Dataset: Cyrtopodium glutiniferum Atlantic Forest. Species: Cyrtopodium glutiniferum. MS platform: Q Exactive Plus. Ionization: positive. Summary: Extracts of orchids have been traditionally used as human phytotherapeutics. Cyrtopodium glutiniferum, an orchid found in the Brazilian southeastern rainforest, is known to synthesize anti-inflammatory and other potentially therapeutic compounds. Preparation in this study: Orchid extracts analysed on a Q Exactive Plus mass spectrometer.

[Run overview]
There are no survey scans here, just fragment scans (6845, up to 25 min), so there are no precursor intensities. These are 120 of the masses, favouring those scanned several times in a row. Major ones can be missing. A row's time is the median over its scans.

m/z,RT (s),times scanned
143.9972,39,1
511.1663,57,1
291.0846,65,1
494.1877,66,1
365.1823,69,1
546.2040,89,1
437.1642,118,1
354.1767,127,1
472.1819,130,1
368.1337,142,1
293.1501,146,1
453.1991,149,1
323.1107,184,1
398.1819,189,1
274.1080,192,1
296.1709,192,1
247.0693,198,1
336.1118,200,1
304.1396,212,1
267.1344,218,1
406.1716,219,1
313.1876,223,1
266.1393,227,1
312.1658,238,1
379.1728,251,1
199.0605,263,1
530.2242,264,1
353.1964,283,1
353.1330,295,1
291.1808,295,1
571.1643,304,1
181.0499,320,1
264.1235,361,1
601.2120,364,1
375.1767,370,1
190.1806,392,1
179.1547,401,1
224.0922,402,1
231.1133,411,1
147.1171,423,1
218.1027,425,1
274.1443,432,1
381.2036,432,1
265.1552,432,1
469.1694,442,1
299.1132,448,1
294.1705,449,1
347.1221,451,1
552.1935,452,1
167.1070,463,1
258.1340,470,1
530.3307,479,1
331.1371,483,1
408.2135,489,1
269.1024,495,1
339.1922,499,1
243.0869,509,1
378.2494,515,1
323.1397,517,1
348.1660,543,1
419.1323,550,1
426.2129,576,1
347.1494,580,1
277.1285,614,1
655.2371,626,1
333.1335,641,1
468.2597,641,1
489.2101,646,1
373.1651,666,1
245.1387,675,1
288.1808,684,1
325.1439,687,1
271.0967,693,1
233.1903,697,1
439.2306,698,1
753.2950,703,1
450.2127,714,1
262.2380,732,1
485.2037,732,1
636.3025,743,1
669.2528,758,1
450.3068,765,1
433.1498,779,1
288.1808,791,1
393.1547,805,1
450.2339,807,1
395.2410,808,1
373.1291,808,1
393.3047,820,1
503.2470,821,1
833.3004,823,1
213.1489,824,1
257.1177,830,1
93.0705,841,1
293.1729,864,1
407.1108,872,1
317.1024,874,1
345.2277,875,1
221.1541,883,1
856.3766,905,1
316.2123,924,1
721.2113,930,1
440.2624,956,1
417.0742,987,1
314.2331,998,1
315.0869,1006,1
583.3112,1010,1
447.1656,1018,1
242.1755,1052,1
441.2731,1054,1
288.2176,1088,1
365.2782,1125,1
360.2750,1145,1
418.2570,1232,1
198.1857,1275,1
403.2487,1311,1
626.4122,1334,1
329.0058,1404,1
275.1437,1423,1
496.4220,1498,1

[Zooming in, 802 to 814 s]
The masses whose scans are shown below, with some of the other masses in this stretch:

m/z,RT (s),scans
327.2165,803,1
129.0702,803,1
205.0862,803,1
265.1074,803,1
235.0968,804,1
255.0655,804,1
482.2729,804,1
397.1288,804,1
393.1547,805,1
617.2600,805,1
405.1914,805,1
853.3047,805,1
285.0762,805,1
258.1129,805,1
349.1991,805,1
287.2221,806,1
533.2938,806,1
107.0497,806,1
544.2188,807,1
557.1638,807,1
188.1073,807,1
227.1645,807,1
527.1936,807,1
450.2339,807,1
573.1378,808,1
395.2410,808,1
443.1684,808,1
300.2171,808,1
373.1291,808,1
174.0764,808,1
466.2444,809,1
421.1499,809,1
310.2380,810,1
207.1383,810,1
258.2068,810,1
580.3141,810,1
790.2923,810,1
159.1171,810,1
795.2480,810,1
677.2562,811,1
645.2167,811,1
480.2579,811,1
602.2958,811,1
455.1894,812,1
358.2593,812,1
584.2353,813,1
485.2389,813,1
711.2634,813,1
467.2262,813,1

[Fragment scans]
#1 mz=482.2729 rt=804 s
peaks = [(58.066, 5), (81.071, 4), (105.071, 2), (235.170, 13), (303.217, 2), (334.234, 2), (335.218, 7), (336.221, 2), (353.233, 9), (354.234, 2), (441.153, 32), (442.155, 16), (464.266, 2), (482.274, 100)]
Tentative composition C23H41NNaO8+. Another ion of the same compound would help confirm this.

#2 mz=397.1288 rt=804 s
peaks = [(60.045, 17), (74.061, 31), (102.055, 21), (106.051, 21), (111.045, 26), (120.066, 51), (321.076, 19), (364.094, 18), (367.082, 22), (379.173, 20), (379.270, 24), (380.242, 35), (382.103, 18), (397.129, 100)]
Tentative composition C22H21O7+.

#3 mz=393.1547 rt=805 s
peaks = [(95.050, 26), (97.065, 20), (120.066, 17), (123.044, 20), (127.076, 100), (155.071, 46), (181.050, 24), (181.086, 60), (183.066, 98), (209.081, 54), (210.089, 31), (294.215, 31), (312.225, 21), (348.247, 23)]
Ion C20H25O8+, likely [M+H]+ of C20H24O8; structure open.
Peak formulas, by exact mass:
  m/z 95.050 C6H7O+
  m/z 97.065 C6H9O+
  m/z 123.044 C7H7O2+
  m/z 127.076 C7H11O2+
  m/z 155.071 C8H11O3+
  m/z 181.050 C9H9O4+
  m/z 181.086 C10H13O3+
  m/z 183.066 C9H11O4+
  m/z 209.081 C11H13O4+ (loss of C9H12O4)

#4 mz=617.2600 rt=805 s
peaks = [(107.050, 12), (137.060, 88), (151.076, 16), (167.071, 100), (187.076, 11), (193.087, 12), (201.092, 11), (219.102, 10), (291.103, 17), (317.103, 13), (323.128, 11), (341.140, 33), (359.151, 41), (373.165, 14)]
Ion C32H41O12+, likely [M+H]+ of C32H40O12; structure open.
Peak formulas, by exact mass:
  m/z 107.050 C7H7O+
  m/z 137.060 C8H9O2+
  m/z 151.076 C9H11O2+
  m/z 167.071 C9H11O3+
  m/z 187.076 C12H11O2+
  m/z 193.087 C11H13O3+
  m/z 201.092 C13H13O2+
  m/z 219.102 C13H15O3+
  m/z 291.103 C19H15O3+
  m/z 317.103 C17H17O6+
  m/z 341.140 C20H21O5+
  m/z 359.151 C20H23O6+

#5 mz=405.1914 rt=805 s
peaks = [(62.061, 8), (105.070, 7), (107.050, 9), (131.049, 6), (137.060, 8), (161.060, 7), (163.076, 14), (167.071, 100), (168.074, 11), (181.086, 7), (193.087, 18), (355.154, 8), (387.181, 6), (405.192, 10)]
Ion formula C22H29O7+; adduct and structure open.
Peak formulas, by exact mass:
  m/z 105.070 C8H9+
  m/z 107.050 C7H7O+
  m/z 131.049 C9H7O+
  m/z 137.060 C8H9O2+
  m/z 161.060 C10H9O2+
  m/z 163.076 C10H11O2+
  m/z 167.071 C9H11O3+
  m/z 181.086 C10H13O3+
  m/z 193.087 C11H13O3+
  m/z 387.181 C22H27O6+ (loss of H2O)
  m/z 405.192 precursor

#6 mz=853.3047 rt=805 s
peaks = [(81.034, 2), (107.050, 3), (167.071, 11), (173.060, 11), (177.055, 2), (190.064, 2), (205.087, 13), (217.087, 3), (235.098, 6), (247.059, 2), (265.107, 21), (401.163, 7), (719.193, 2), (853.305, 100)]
By mass alone: 107.050 C7H7O+, 81.034 C5H5O+.

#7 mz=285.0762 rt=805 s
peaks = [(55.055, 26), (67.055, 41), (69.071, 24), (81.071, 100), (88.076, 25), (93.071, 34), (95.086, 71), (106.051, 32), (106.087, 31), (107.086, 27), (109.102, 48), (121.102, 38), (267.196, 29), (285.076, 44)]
Tentative composition C16H13O5+.

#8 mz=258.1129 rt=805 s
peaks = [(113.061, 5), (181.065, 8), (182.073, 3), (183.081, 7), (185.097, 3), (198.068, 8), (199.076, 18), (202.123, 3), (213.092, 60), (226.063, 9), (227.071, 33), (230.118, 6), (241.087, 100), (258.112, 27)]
Ion formula C15H16NO3+; adduct and structure open.
Peak formulas, by exact mass:
  m/z 113.061 C6H9O2+ (loss of C9H7NO)
  m/z 181.065 C13H9O+ (loss of C2H7NO2)
  m/z 183.081 C13H11O+ (loss of C2H5NO2)
  m/z 199.076 C13H11O2+ (loss of C2H5NO)
  m/z 213.092 C14H13O2+ (loss of CH3NO)
  m/z 227.071 C14H11O3+ (loss of CH5N)
  m/z 230.118 C14H16NO2+ (loss of CO)
  m/z 241.087 C15H13O3+ (loss of NH3)
  m/z 258.112 precursor

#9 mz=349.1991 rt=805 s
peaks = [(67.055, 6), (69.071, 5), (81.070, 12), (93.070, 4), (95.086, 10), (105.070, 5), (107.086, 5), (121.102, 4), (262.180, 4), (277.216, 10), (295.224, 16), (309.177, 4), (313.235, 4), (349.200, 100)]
Ion C18H30NaO5+, likely [M+Na]+ of C18H30O5; structure open. This scan alone may not settle the call.
Peak formulas, by exact mass:
  m/z 67.055 C5H7+
  m/z 69.071 C5H9+
  m/z 81.070 C6H9+
  m/z 93.070 C7H9+
  m/z 95.086 C7H11+
  m/z 105.070 C8H9+
  m/z 107.086 C8H11+
  m/z 121.102 C9H13+
  m/z 349.200 precursor

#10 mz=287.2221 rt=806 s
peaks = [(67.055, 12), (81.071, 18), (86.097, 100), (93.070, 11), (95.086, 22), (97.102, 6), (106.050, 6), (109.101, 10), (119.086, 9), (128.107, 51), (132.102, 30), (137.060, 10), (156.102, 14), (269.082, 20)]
By mass alone: 109.101 C8H13+, 97.102 C7H13+, 95.086 C7H11+, 86.097 C5H12N+, 81.071 C6H9+, 67.055 C5H7+. Often a marker: 86.097 (leucine or isoleucine immonium); isomers are possible.

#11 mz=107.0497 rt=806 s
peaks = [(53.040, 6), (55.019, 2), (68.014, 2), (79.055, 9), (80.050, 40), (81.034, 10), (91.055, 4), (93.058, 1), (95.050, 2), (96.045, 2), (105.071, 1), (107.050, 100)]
Ion formula C7H7O+; adduct and structure open.

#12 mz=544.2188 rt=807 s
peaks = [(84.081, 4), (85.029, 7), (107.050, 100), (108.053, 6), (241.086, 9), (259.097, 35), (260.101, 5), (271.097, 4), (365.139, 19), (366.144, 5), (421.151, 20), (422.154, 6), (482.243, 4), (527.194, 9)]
Ion C28H34NO10+, likely [M+NH4]+ of C28H30O10; structure open.
Peak formulas, by exact mass:
  m/z 85.029 C4H5O2+
  m/z 107.050 C7H7O+
  m/z 259.097 C15H15O4+
  m/z 365.139 C22H21O5+ (loss of C6H13NO5)
  m/z 421.151 C21H25O9+ (loss of C7H9NO)
  m/z 527.194 C28H31O10+ (loss of NH3)

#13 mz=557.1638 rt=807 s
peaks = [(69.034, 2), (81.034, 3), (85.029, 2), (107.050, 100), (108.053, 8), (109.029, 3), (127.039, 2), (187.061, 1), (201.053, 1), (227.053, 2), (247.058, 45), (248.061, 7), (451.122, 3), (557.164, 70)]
Tentatively CC(=O)OCC1OC(Oc2ccc(COC(=O)C(O)(CC(=O)O)Cc3ccccc3)cc2)C(O)C(O)C1O or a related isomer (C26H30O12, [M+Na]+).
Peak formulas, by exact mass:
  m/z 107.050 C7H7O+
  m/z 247.058 C11H12NaO5+
  m/z 557.164 precursor

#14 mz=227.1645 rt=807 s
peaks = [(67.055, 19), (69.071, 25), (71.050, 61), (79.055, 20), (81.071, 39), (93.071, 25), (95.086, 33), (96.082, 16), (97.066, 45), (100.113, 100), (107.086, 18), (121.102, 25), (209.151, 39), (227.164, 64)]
Ion C13H23O3+, likely [M+H]+ of C13H22O3; structure open.
Peak formulas, by exact mass:
  m/z 67.055 C5H7+ (loss of C8H16O3)
  m/z 69.071 C5H9+ (loss of C8H14O3)
  m/z 71.050 C4H7O+ (loss of C9H16O2)
  m/z 79.055 C6H7+ (loss of C7H16O3)
  m/z 81.071 C6H9+ (loss of C7H14O3)
  m/z 93.071 C7H9+ (loss of C6H14O3)
  m/z 95.086 C7H11+ (loss of C6H12O3)
  m/z 97.066 C6H9O+ (loss of C7H14O2)
  m/z 107.086 C8H11+ (loss of C5H12O3)
  m/z 121.102 C9H13+ (loss of C4H10O3)
  m/z 227.164 precursor

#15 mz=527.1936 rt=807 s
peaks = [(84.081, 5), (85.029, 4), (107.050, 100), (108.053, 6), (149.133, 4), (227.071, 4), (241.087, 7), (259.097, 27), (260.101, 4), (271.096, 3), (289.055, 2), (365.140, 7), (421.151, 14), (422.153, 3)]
Comes out with scan 12, and the two masses fit one molecule, C28H30O10, as [M+NH4]+ there and [M+H]+ here. That would make the ion C28H31O10+.
Peak formulas, by exact mass:
  m/z 85.029 C4H5O2+
  m/z 107.050 C7H7O+
  m/z 227.071 C14H11O3+
  m/z 241.087 C15H13O3+
  m/z 259.097 C15H15O4+
  m/z 365.140 C22H21O5+ (loss of C6H10O5)
  m/z 421.151 C21H25O9+ (loss of C7H6O)

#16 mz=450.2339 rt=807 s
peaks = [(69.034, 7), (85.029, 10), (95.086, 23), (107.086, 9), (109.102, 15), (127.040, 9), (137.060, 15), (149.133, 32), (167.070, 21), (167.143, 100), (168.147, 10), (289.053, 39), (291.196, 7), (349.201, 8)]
Ion C20H36NO10+, likely [M+NH4]+ of C20H32O10; structure open.
Peak formulas, by exact mass:
  m/z 69.034 C4H5O+
  m/z 85.029 C4H5O2+
  m/z 95.086 C7H11+
  m/z 107.086 C8H11+
  m/z 109.102 C8H13+
  m/z 127.040 C6H7O3+
  m/z 137.060 C8H9O2+
  m/z 149.133 C11H17+
  m/z 167.070 C9H11O3+
  m/z 167.143 C11H19O+

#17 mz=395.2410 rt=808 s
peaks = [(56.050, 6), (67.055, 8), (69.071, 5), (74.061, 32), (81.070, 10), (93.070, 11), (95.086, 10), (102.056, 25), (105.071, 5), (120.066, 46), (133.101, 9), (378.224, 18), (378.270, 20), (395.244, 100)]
By mass alone: 133.101 C10H13+, 120.066 C4H10NO3+, 105.071 C8H9+, 102.056 C4H8NO2+, 95.086 C7H11+, 93.070 C7H9+, 81.070 C6H9+, 74.061 C3H8NO+, 69.071 C5H9+, 67.055 C5H7+.

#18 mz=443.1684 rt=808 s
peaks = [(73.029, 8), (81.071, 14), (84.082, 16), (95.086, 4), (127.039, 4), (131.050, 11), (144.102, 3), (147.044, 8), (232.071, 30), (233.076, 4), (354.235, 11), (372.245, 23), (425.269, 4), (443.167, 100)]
By mass alone: 127.039 C6H7O3+, 95.086 C7H11+, 84.082 C5H10N+, 81.071 C6H9+, 73.029 C3H5O2+. Often a marker: 84.082 (lysine or pipecolate immonium); isomers are possible.

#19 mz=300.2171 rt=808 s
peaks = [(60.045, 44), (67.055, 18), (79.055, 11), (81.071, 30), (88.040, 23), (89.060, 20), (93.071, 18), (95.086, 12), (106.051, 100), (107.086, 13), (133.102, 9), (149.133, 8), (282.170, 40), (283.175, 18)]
Probably FA 13:1 amide of serine, C16H29NO4, as [M+H]+.
Peak formulas, by exact mass:
  m/z 60.045 C2H6NO+
  m/z 67.055 C5H7+
  m/z 79.055 C6H7+
  m/z 81.071 C6H9+
  m/z 88.040 C3H6NO2+
  m/z 93.071 C7H9+
  m/z 95.086 C7H11+
  m/z 106.051 C3H8NO3+ (loss of C13H22O)
  m/z 107.086 C8H11+ (loss of C8H19NO4)
  m/z 133.102 C10H13+
  m/z 149.133 C11H17+ (loss of C5H13NO4)

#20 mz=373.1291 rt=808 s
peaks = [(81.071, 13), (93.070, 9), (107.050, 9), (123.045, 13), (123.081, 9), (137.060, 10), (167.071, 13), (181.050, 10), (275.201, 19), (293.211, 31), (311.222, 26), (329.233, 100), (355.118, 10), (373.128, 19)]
Tentative composition C20H21O7+. This scan alone may not settle the call. Much of the strong signal is not assigned to this ion.

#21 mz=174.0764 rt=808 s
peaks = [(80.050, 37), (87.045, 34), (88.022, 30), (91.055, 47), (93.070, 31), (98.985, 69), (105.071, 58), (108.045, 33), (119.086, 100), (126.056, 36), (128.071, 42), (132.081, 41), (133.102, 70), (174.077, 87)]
Tentative composition C7H12NO4+.

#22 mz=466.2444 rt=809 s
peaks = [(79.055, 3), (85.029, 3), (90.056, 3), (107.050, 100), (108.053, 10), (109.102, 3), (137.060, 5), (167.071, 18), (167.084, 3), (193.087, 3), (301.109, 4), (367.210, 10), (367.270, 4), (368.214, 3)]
Tentative composition C24H36NO8+.
Peak formulas, by exact mass:
  m/z 107.050 C7H7O+
  m/z 137.060 C8H9O2+
  m/z 167.071 C9H11O3+

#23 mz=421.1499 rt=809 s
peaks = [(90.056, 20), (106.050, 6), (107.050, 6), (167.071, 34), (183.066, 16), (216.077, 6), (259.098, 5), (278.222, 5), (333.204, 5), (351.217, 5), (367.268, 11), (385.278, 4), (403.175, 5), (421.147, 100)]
Neutral losses: C6H10O5 to 259.098. By mass alone: 107.050 C7H7O+, 106.050 C3H8NO3+, 90.056 C3H8NO2+.

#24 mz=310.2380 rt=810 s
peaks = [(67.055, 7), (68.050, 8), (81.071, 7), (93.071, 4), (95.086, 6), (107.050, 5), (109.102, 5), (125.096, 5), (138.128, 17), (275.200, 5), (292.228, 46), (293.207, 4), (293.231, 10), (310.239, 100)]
Tentative composition C18H32NO3+. Another ion of the same compound would help confirm this.
Peak formulas, by exact mass:
  m/z 67.055 C5H7+
  m/z 81.071 C6H9+
  m/z 93.071 C7H9+
  m/z 95.086 C7H11+
  m/z 107.050 C7H7O+
  m/z 109.102 C8H13+
  m/z 125.096 C8H13O+ (loss of C10H19NO2)
  m/z 292.228 C18H30NO2+ (loss of H2O)
  m/z 310.239 precursor

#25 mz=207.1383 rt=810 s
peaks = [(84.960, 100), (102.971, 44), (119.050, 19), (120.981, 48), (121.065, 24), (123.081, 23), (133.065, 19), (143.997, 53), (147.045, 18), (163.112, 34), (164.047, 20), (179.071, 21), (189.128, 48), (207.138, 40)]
Ion formula C13H19O2+; adduct and structure open.

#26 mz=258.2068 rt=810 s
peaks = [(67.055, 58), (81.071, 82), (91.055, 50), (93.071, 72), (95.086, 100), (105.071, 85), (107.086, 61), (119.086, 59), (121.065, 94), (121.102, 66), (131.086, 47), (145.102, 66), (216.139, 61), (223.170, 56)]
Ion formula C14H28NO3+; adduct and structure open.
Peak formulas, by exact mass:
  m/z 67.055 C5H7+ (loss of C9H21NO3)
  m/z 81.071 C6H9+ (loss of C8H19NO3)
  m/z 91.055 C7H7+
  m/z 93.071 C7H9+
  m/z 95.086 C7H11+ (loss of C7H17NO3)
  m/z 105.071 C8H9+
  m/z 107.086 C8H11+
  m/z 119.086 C9H11+
  m/z 121.065 C8H9O+
  m/z 121.102 C9H13+
  m/z 131.086 C10H11+
  m/z 145.102 C11H13+
  m/z 223.170 C14H23O2+ (loss of H2O + NH3)

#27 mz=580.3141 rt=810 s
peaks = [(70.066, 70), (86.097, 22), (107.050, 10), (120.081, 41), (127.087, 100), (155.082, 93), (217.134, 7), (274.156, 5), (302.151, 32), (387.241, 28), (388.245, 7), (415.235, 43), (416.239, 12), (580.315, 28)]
Ion C31H42N5O6+, likely [M+H]+ of C31H41N5O6; structure open. Class: Polypeptides.
Peak formulas, by exact mass:
  m/z 70.066 C4H8N+
  m/z 86.097 C5H12N+
  m/z 107.050 C7H7O+
  m/z 120.081 C8H10N+
  m/z 127.087 C6H11N2O+
  m/z 155.082 C7H11N2O2+
  m/z 217.134 C13H17N2O+
  m/z 274.156 C15H20N3O2+
  m/z 302.151 C16H20N3O3+
  m/z 387.241 C21H31N4O3+ (loss of C10H11NO3)
  m/z 415.235 C22H31N4O4+ (loss of C9H11NO2)
  m/z 580.315 precursor
Possible structures for C31H41N5O6 [M+H]+ (probability):
  CCC(C)C(NC(=O)C(Cc1ccccc1)NC(=O)C1CCCN1C(=O)CN)C(=O)NC(Cc1ccccc1)C(=O)O (in silico), p=12%
  not listed, p=88%

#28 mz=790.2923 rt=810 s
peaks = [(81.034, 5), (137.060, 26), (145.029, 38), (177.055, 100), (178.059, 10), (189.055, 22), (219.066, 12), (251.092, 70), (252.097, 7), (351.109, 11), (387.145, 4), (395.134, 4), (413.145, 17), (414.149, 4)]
Ion C38H48NO17+, likely [M+NH4]+ of C38H44O17; structure open.
Peak formulas, by exact mass:
  m/z 81.034 C5H5O+
  m/z 137.060 C8H9O2+
  m/z 145.029 C9H5O2+
  m/z 177.055 C10H9O3+
  m/z 189.055 C11H9O3+
  m/z 219.066 C12H11O4+
  m/z 251.092 C13H15O5+
  m/z 351.109 C17H19O8+
  m/z 387.145 C21H23O7+
  m/z 413.145 C19H25O10+

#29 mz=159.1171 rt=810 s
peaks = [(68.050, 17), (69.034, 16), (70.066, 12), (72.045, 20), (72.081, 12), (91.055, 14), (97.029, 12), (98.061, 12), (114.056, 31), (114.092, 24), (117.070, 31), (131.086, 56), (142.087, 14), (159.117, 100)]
Neutral losses: C2H4 to 131.086, C3H6 to 117.070, C5H8 to 91.055. By mass alone: 131.086 C10H11+, 117.070 C9H9+, 91.055 C7H7+. Often a marker: 91.055 (benzyl or tropylium); isomers are possible.

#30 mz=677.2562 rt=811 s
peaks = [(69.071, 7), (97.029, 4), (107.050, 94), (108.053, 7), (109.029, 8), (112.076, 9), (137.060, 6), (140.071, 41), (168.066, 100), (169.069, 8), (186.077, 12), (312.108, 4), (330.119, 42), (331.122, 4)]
By mass alone: 168.066 C8H10NO3+, 140.071 C7H10NO2+, 112.076 C6H10NO+, 109.029 C6H5O2+, 107.050 C7H7O+, 69.071 C5H9+.

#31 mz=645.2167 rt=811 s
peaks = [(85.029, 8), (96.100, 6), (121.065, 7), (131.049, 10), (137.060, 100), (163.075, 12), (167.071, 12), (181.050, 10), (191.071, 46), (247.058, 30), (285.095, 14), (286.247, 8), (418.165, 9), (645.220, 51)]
Ion C30H38NaO14+, likely [M+Na]+ of C30H38O14; structure open.
Peak formulas, by exact mass:
  m/z 85.029 C4H5O2+
  m/z 121.065 C8H9O+
  m/z 131.049 C9H7O+
  m/z 137.060 C8H9O2+
  m/z 167.071 C9H11O3+
  m/z 181.050 C9H9O4+
  m/z 191.071 C11H11O3+
  m/z 247.058 C11H12NaO5+
  m/z 285.095 C11H18NaO7+
  m/z 645.220 precursor

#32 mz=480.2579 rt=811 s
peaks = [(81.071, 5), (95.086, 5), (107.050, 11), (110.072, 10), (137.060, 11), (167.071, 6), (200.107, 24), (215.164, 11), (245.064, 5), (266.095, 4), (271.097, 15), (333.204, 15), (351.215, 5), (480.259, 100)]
Tentative composition C23H39NNaO8+. Another ion of the same compound would help confirm this.
Peak formulas, by exact mass:
  m/z 81.071 C6H9+
  m/z 95.086 C7H11+
  m/z 107.050 C7H7O+
  m/z 137.060 C8H9O2+
  m/z 167.071 C9H11O3+
  m/z 200.107 C13H14NO+
  m/z 215.164 C12H23O3+
  m/z 245.064 C8H14NaO7+
  m/z 351.215 C18H32NaO5+ (loss of C5H7NO3)
  m/z 480.259 precursor

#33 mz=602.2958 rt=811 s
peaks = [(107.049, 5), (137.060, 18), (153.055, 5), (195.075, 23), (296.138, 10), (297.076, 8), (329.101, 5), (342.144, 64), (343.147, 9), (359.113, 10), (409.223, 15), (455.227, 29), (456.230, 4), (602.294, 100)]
Elutes with scan 27, and together they fit one molecule, C31H41N5O6, as [M+H]+ there and [M+Na]+ here. Without that clue: By mass alone: 153.055 C8H9O3+, 137.060 C8H9O2+, 107.049 C7H7O+.

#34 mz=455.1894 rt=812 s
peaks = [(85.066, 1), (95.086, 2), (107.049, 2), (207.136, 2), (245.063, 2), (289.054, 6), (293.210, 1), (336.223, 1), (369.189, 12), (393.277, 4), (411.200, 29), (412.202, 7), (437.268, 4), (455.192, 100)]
Comes out with scan 16, and the two masses fit one molecule, C20H32O10, as [M+NH4]+ there and [M+Na]+ here. That would make the ion C20H32NaO10+.
Peak formulas, by exact mass:
  m/z 85.066 C5H9O+
  m/z 95.086 C7H11+
  m/z 107.049 C7H7O+
  m/z 207.136 C11H20NaO2+
  m/z 289.054 C9H14NaO9+ (loss of C11H18O)
  m/z 293.210 C16H30NaO3+ (loss of C4H2O7)
  m/z 411.200 C19H32NaO8+ (loss of CO2)
  m/z 455.192 precursor

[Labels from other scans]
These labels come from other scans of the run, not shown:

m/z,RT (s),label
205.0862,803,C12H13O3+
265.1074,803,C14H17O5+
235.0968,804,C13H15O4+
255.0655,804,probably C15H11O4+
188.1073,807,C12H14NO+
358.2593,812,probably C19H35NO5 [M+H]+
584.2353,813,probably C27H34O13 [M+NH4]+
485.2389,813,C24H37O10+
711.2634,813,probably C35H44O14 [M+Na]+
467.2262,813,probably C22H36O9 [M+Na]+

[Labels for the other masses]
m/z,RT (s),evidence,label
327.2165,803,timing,probably [M+H]+ of the molecule that gives 349.1991 (C18H30O5)
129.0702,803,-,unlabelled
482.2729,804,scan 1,tentatively C23H41NNaO8+
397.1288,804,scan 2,tentatively C22H21O7+
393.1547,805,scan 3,probably C20H24O8 [M+H]+
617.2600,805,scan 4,probably C32H40O12 [M+H]+
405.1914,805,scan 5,C22H29O7+
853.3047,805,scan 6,unlabelled
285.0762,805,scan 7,tentatively C16H13O5+
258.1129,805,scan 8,C15H16NO3+
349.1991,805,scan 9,probably C18H30O5 [M+Na]+
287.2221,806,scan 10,unlabelled
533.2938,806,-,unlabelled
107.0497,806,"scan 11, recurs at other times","probably C7H7O+ (perhaps background, or a peak's tail)"
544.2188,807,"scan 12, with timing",probably [M+NH4]+ of the molecule that gives 527.1936 (C28H30O10)
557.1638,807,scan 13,"tentatively CC(=O)OCC1OC(Oc2ccc(COC(=O)C(O)(CC(=O)O)Cc3ccccc3)cc2)C(O)C(O)C1O or an isomer, C26H30O12 [M+Na]+"
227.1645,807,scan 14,probably C13H22O3 [M+H]+
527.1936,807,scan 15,probably C28H30O10 [M+H]+
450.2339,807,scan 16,probably C20H32O10 [M+NH4]+
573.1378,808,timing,probably [M+K]+ of the molecule that gives 557.1638 (C26H30O12)
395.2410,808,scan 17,unlabelled
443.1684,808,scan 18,unlabelled
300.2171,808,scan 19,"likely FA 13:1 amide of serine, C16H29NO4 [M+H]+"
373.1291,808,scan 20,tentatively C20H21O7+ (the spectrum may be mixed)
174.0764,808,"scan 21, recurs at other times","tentatively C7H12NO4+ (perhaps background, or a peak's tail)"
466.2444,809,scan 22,tentatively C24H36NO8+
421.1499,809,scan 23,unlabelled
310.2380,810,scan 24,tentatively C18H32NO3+
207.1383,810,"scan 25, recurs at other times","probably C13H19O2+ (perhaps background, or a peak's tail)"
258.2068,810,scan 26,C14H28NO3+
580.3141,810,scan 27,probably C31H41N5O6 [M+H]+
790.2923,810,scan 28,probably C38H44O17 [M+NH4]+
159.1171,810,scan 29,unlabelled
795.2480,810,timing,probably [M+Na]+ of the molecule that gives 790.2923 (C38H44O17)
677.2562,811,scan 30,unlabelled
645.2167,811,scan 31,probably C30H38O14 [M+Na]+
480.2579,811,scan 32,tentatively C23H39NNaO8+
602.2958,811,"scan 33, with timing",probably [M+Na]+ of the molecule that gives 580.3141 (C31H41N5O6)
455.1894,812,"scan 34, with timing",probably [M+Na]+ of the molecule that gives 450.2339 (C20H32O10)

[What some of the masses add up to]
- At 805 s, 2 masses probably come from one molecule, C18H30O5: 349.1991 [M+Na]+ and 327.2165 [M+H]+.
- At 807 s, 2 masses probably come from one molecule, tentatively CC(=O)OCC1OC(Oc2ccc(COC(=O)C(O)(CC(=O)O)Cc3ccccc3)cc2)C(O)C(O)C1O or an isomer (C26H30O12): 557.1638 [M+Na]+ and 573.1378 [M+K]+.
- At 807 s, 2 masses probably come from one molecule, C28H30O10: 527.1936 [M+H]+ and 544.2188 [M+NH4]+.
- At 807 s, 2 masses probably come from one molecule, C20H32O10: 450.2339 [M+NH4]+ and 455.1894 [M+Na]+.
- At 810 s, 2 masses probably come from one molecule, C31H41N5O6: 580.3141 [M+H]+ and 602.2958 [M+Na]+.
- At 810 s, 2 masses probably come from one molecule, C38H44O17: 790.2923 [M+NH4]+ and 795.2480 [M+Na]+.